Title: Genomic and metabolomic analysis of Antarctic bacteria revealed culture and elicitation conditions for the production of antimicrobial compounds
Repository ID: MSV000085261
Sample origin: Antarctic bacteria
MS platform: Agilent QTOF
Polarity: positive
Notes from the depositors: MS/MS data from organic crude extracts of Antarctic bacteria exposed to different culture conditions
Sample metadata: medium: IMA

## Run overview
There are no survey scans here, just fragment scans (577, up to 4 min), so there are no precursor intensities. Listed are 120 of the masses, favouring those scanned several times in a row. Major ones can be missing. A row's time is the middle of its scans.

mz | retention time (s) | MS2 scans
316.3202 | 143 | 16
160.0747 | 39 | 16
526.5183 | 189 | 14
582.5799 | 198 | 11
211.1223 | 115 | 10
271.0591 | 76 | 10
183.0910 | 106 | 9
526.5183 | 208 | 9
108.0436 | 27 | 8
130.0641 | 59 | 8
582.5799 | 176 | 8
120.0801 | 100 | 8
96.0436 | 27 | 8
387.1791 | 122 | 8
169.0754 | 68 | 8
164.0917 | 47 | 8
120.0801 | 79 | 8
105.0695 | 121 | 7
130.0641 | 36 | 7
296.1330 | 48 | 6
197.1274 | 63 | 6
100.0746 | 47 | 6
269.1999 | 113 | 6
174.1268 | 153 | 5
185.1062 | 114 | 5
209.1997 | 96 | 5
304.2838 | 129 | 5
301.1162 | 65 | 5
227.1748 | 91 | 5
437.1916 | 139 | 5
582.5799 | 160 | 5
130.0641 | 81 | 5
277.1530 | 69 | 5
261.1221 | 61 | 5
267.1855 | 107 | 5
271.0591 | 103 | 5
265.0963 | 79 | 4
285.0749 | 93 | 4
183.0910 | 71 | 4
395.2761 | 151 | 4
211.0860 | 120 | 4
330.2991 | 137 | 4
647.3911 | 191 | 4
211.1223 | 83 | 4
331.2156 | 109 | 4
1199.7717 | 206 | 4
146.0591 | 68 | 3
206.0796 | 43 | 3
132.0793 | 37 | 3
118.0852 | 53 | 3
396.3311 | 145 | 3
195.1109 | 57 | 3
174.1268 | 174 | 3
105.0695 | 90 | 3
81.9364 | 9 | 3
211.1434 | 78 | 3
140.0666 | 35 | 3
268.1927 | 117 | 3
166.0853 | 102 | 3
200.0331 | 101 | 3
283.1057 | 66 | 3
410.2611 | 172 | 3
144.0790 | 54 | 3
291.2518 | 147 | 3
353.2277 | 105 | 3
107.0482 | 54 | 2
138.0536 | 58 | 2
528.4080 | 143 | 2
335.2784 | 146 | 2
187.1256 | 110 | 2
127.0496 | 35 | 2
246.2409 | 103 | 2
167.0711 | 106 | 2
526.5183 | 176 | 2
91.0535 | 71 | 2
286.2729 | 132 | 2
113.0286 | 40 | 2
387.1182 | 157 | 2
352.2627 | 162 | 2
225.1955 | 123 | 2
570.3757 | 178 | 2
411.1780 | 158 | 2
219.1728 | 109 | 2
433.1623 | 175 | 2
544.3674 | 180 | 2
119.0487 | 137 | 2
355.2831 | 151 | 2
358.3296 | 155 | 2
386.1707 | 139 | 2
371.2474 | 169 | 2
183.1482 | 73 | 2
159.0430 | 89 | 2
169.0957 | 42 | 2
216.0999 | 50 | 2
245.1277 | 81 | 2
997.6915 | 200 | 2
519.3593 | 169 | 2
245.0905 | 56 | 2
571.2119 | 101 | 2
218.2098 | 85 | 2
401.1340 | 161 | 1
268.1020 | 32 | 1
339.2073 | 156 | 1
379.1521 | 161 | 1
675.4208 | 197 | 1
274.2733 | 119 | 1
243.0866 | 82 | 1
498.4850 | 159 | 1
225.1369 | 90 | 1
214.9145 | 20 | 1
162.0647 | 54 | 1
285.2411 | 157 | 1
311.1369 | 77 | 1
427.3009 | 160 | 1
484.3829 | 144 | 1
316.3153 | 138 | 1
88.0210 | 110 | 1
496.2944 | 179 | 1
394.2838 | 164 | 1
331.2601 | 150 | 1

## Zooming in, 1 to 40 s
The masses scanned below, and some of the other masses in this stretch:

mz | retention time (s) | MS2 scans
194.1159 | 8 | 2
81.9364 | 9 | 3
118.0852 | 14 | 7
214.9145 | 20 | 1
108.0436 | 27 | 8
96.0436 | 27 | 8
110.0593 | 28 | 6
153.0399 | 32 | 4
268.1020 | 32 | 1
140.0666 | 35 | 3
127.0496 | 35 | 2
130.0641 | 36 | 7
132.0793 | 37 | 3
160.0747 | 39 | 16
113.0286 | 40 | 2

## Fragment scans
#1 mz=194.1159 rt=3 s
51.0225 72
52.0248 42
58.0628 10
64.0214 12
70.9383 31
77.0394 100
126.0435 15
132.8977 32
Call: Ion formula C11H16NO2+; adduct and structure open. (p = 0.99).
Peak assignments: 51.0225 = C4H3+; 77.0394 = C6H5+

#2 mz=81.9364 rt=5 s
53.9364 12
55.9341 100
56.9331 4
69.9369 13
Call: Likely inorganic or metal-containing ion. (p = 0.80)

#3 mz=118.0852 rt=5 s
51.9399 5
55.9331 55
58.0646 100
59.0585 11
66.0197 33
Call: Tentative composition C5H12NO2+. (p = 0.89).
Peak assignments: 58.0646 = C3H8N+ (C2H4O2 lost)

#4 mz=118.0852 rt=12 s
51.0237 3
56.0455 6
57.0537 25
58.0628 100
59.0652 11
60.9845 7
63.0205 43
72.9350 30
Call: Ion formula C5H12NO2+; adduct and structure open. A better scan would help confirm this. Much of the strong signal is not assigned to this ion.

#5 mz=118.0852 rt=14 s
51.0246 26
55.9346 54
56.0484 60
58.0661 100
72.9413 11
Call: Ion formula C5H12NO2+; adduct and structure open. (p = 0.98).
Peak assignments: 56.0484 = C3H6N+ (C2H6O2 lost); 58.0661 = C3H8N+ (C2H4O2 lost)

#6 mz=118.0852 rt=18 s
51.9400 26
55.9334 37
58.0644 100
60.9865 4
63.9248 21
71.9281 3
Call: Ion formula C5H12NO2+; adduct and structure open. (p = 0.97). Likely class: Carboxylic acids and derivatives.
Peak assignments: 58.0644 = C3H8N+ (C2H4O2 lost)

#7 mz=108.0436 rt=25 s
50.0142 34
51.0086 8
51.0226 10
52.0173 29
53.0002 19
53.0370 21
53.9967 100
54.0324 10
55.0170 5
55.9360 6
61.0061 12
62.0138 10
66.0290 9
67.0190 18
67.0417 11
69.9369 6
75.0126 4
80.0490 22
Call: Ion formula C6H6NO+; adduct and structure open. (p = 0.94).
Peak assignments: 51.0226 = C4H3+ (C2H3NO lost); 52.0173 = C3H2N+ (C3H4O lost); 53.0370 = C4H5+ (C2HNO lost); 53.9967 = C2NO+ (C4H6 lost); 54.0324 = C3H4N+ (C3H2O lost); 55.0170 = C3H3O+ (C3H3N lost); 67.0190 = C4H3O+ (C2H3N lost); 80.0490 = C5H6N+ (CO lost)

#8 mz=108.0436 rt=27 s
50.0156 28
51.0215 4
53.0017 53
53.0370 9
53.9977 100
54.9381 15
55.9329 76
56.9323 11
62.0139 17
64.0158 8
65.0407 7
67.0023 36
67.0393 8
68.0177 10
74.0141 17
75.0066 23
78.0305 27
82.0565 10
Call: Tentative composition C6H6NO+. (p = 0.59).
Peak assignments: 53.0017 = C3HO+ (C3H5N lost); 53.0370 = C4H5+ (C2HNO lost); 53.9977 = C2NO+ (C4H6 lost)
Possible structures for C6H5NO [M+H]+ (probability): Nitrosobenzene, O=Nc1ccccc1, p=36%; Pyridine-3-carbaldehyde, O=Cc1cccnc1, p=8%; Pyridine-2-carbaldehyde, O=Cc1ccccn1, p=5%; something else, p=51%

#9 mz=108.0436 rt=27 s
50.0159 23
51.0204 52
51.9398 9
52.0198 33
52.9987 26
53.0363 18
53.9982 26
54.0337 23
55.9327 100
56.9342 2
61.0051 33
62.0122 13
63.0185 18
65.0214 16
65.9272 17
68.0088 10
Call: Ion formula C6H6NO+; adduct and structure open. A better scan would help confirm this. Much of the strong signal is not assigned to this ion.

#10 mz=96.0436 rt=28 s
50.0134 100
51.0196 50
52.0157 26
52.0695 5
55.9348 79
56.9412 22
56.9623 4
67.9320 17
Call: Tentative composition C5H6NO+. Much of the strong signal is not assigned to this ion.

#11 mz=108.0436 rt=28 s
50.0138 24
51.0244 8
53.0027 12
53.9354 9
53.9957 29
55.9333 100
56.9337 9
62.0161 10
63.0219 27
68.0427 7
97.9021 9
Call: Ion C6H6NO+, likely [M+H]+ of C6H5NO; structure open. A better scan would help confirm this. (p = 0.85).
Peak assignments: 53.0027 = C3HO+ (C3H5N lost); 53.9957 = C2NO+ (C4H6 lost); 63.0219 = C5H3+ (CH3NO lost)

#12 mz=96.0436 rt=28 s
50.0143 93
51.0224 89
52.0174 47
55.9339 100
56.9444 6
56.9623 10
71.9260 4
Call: Ion C5H6NO+, likely [M+H]+ of C5H5NO; structure open. (p = 0.89).
Peak assignments: 51.0224 = C4H3+ (CH3NO lost); 52.0174 = C3H2N+ (C2H4O lost)
Possible structures for C5H5NO [M+H]+ (probability): 2-Pyridone, O=c1cccc[nH]1, p=34%; pyran-4-imine, N=c1ccocc1, p=6%; 4-Pyridinol, O=c1cc[nH]cc1, p=5%; 3-hydroxypyridine, Oc1cccnc1, p=3%; something else, p=52%

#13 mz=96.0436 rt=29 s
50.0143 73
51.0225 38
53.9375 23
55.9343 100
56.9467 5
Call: Tentative composition C5H6NO+. Much of the strong signal is not assigned to this ion.

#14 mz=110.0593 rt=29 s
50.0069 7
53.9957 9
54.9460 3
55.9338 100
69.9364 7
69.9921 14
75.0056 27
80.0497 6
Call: Tentative composition C6H8NO+. Much of the strong signal is not assigned to this ion.

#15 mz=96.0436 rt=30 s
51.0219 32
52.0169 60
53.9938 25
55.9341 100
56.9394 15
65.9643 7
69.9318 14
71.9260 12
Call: Tentative composition C5H6NO+. Much of the strong signal is not assigned to this ion.

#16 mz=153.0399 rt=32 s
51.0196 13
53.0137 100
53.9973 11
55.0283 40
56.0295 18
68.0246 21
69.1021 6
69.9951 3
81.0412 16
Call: Ion C5H5N4O2+, likely [M+H]+ of C5H4N4O2; structure open. (p = 0.93).
Peak assignments: 53.0137 = C2HN2+; 53.9973 = C2NO+ (C3H5N3O lost); 55.0283 = C2H3N2+ (C3H2N2O2 lost)
Possible structures for C5H4N4O2 [M+H]+ (probability): 7-hydroxy-1H-purin-6-one, O=c1[nH]cnc2ncn(O)c12, p=6%; 5-methyl-3-(1,3,4-oxadiazol-2-yl)-1,2,4-oxadiazole, Cc1nc(-c2nnco2)no1, p=4%; 7,9-dihydro-3H-purine-2,8-dione, O=c1ncc2[nH]c(=O)[nH]c2[nH]1, p=4%; something else, p=86%

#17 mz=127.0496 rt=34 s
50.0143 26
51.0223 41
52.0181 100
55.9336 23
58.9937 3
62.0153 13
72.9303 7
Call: Ion C5H7N2O2+, likely [M+H]+ of C5H6N2O2; structure open. (p = 0.95).
Peak assignments: 51.0223 = C4H3+ (CH4N2O2 lost); 52.0181 = C3H2N+ (C2H5NO2 lost)
Possible structures for C5H6N2O2 [M+H]+ (probability): Thymine, Cc1cnc(O)nc1O, p=21%; 5-methyl-1H-pyrazole-3-carboxylic acid, Cc1cc(C(=O)O)n[nH]1, p=6%; 6-methyl-1H-pyrimidine-2,4-dione, Cc1cc(=O)[nH]c(=O)[nH]1, p=4%; something else, p=69%

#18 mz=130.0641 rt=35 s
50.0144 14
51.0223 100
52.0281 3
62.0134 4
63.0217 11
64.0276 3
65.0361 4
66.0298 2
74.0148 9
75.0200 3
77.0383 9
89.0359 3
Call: [M+H]+ of Quinoline (C9H7N); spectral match. c1ccc2ncccc2c1. Compound class: Organoheterocyclic compounds > Quinolines and derivatives.
Peak assignments: 51.0223 = C4H3+ (C5H5N lost); 63.0217 = C5H3+ (C4H5N lost); 77.0383 = C6H5+ phenyl

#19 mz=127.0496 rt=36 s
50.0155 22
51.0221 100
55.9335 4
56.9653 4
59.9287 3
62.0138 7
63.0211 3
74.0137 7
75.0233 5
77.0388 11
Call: Ion C5H7N2O2+, likely [M+H]+ of C5H6N2O2; structure open. (p = 0.98).
Peak assignments: 51.0221 = C4H3+ (CH4N2O2 lost)

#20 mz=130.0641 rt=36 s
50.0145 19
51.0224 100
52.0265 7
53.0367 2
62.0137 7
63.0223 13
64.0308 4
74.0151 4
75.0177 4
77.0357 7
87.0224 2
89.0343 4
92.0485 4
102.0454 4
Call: Tentative: Quinoline (C9H7N, [M+H]+), c1ccc2ncccc2c1, or a close isomer.
Peak assignments: 51.0224 = C4H3+ (C5H5N lost); 63.0223 = C5H3+ (C4H5N lost)

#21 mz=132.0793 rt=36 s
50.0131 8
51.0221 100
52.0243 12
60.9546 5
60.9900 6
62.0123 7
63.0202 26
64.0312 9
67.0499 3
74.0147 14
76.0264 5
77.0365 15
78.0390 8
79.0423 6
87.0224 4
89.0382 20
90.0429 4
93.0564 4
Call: Ranked ion formulas (unconfirmed): C9H10N+ 0.75. The first would be C9H9N as [M+H]+. Under C9H10N+: assigned product ions: 89.0382 C7H5+, 51.0221 C4H3+.

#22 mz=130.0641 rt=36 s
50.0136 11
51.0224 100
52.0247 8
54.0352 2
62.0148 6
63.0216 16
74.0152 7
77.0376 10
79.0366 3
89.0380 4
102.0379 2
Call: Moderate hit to Quinoline, c1ccc2ncccc2c1; C9H7N as [M+H]+. The formula is firmer than the structure.
Peak assignments: 51.0224 = C4H3+ (C5H5N lost); 63.0216 = C5H3+ (C4H5N lost); 77.0376 = C6H5+ (C3H3N lost)

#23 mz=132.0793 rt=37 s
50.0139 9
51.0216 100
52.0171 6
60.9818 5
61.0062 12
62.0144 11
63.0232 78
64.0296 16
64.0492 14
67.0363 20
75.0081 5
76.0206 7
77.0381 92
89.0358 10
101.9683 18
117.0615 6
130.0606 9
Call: Ion formula C9H10N+; adduct and structure open. A better scan would help confirm this. (p = 0.92).
Peak assignments: 51.0216 = C4H3+ (C5H7N lost); 52.0171 = C3H2N+ (C6H8 lost); 63.0232 = C5H3+ (C4H7N lost); 77.0381 = C6H5+ (C3H5N lost)

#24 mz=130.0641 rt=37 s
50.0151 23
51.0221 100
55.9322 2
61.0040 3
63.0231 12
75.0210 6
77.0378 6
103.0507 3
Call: Level 3: C9H7N | [M+H]+ | Quinoline or isomer | c1ccc2ncccc2c1.
Peak assignments: 51.0221 = C4H3+ (C5H5N lost); 63.0231 = C5H3+ (C4H5N lost); 77.0378 = C6H5+ (C3H3N lost)

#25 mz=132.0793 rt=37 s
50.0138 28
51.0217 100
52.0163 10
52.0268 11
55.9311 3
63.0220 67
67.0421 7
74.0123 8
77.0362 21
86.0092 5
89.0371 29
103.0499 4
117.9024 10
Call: Ion formula C9H10N+; adduct and structure open. A better scan would help confirm this. (p = 0.90).
Peak assignments: 51.0217 = C4H3+ (C5H7N lost); 63.0220 = C5H3+ (C4H7N lost); 89.0371 = C7H5+ (C2H5N lost)

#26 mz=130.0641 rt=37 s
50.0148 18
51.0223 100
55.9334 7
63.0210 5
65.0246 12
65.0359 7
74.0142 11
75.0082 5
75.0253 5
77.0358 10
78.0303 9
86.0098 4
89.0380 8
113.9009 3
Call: Likely Quinoline, c1ccc2ncccc2c1 (C9H7N, [M+H]+). (p = 0.71). Likely class: Quinolines and derivatives.
Peak assignments: 51.0223 = C4H3+ (C5H5N lost); 89.0380 = C7H5+ (C2H3N lost)
Possible structures for C9H7N [M+H]+ (probability): Quinoline, c1ccc2ncccc2c1, p=71%; Isoquinoline, c1ccc2cnccc2c1, p=6%; something else, p=23%

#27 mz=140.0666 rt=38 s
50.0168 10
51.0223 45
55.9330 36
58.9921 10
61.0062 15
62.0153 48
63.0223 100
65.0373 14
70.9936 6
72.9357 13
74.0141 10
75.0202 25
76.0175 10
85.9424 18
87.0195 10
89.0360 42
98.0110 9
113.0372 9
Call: Tentative composition C5H11NNaO2+. This ion alone may not settle the call. (p = 0.71).
Peak assignments: 51.0223 = C4H3+; 63.0223 = C5H3+

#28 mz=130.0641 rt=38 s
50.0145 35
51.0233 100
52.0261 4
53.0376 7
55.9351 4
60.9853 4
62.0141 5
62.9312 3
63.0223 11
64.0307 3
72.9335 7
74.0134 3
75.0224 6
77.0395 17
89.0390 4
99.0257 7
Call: Tentative: Quinoline (C9H7N, [M+H]+), c1cnc2ccccc2c1, or a close isomer.
Peak assignments: 51.0233 = C4H3+ (C5H5N lost); 63.0223 = C5H3+ (C4H5N lost); 77.0395 = C6H5+ (C3H3N lost)

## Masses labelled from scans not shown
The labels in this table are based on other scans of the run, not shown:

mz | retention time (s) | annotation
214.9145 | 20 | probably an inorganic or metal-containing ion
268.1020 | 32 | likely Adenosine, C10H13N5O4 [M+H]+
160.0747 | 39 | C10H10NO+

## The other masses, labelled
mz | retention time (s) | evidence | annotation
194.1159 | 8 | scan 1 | C11H16NO2+
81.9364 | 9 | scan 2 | probably an inorganic or metal-containing ion
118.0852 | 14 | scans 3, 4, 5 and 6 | tentatively C5H12NO2+
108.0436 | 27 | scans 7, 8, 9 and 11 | probably C6H5NO [M+H]+
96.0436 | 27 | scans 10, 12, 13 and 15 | probably C5H5NO [M+H]+
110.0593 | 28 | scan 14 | tentatively C6H8NO+ (the spectrum may be mixed)
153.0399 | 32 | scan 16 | probably C5H4N4O2 [M+H]+
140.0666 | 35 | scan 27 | tentatively C5H11NNaO2+
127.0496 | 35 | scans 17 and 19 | probably C5H6N2O2 [M+H]+
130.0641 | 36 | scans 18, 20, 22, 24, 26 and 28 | putatively Quinoline, C9H7N [M+H]+
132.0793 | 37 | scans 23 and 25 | probably C9H10N+
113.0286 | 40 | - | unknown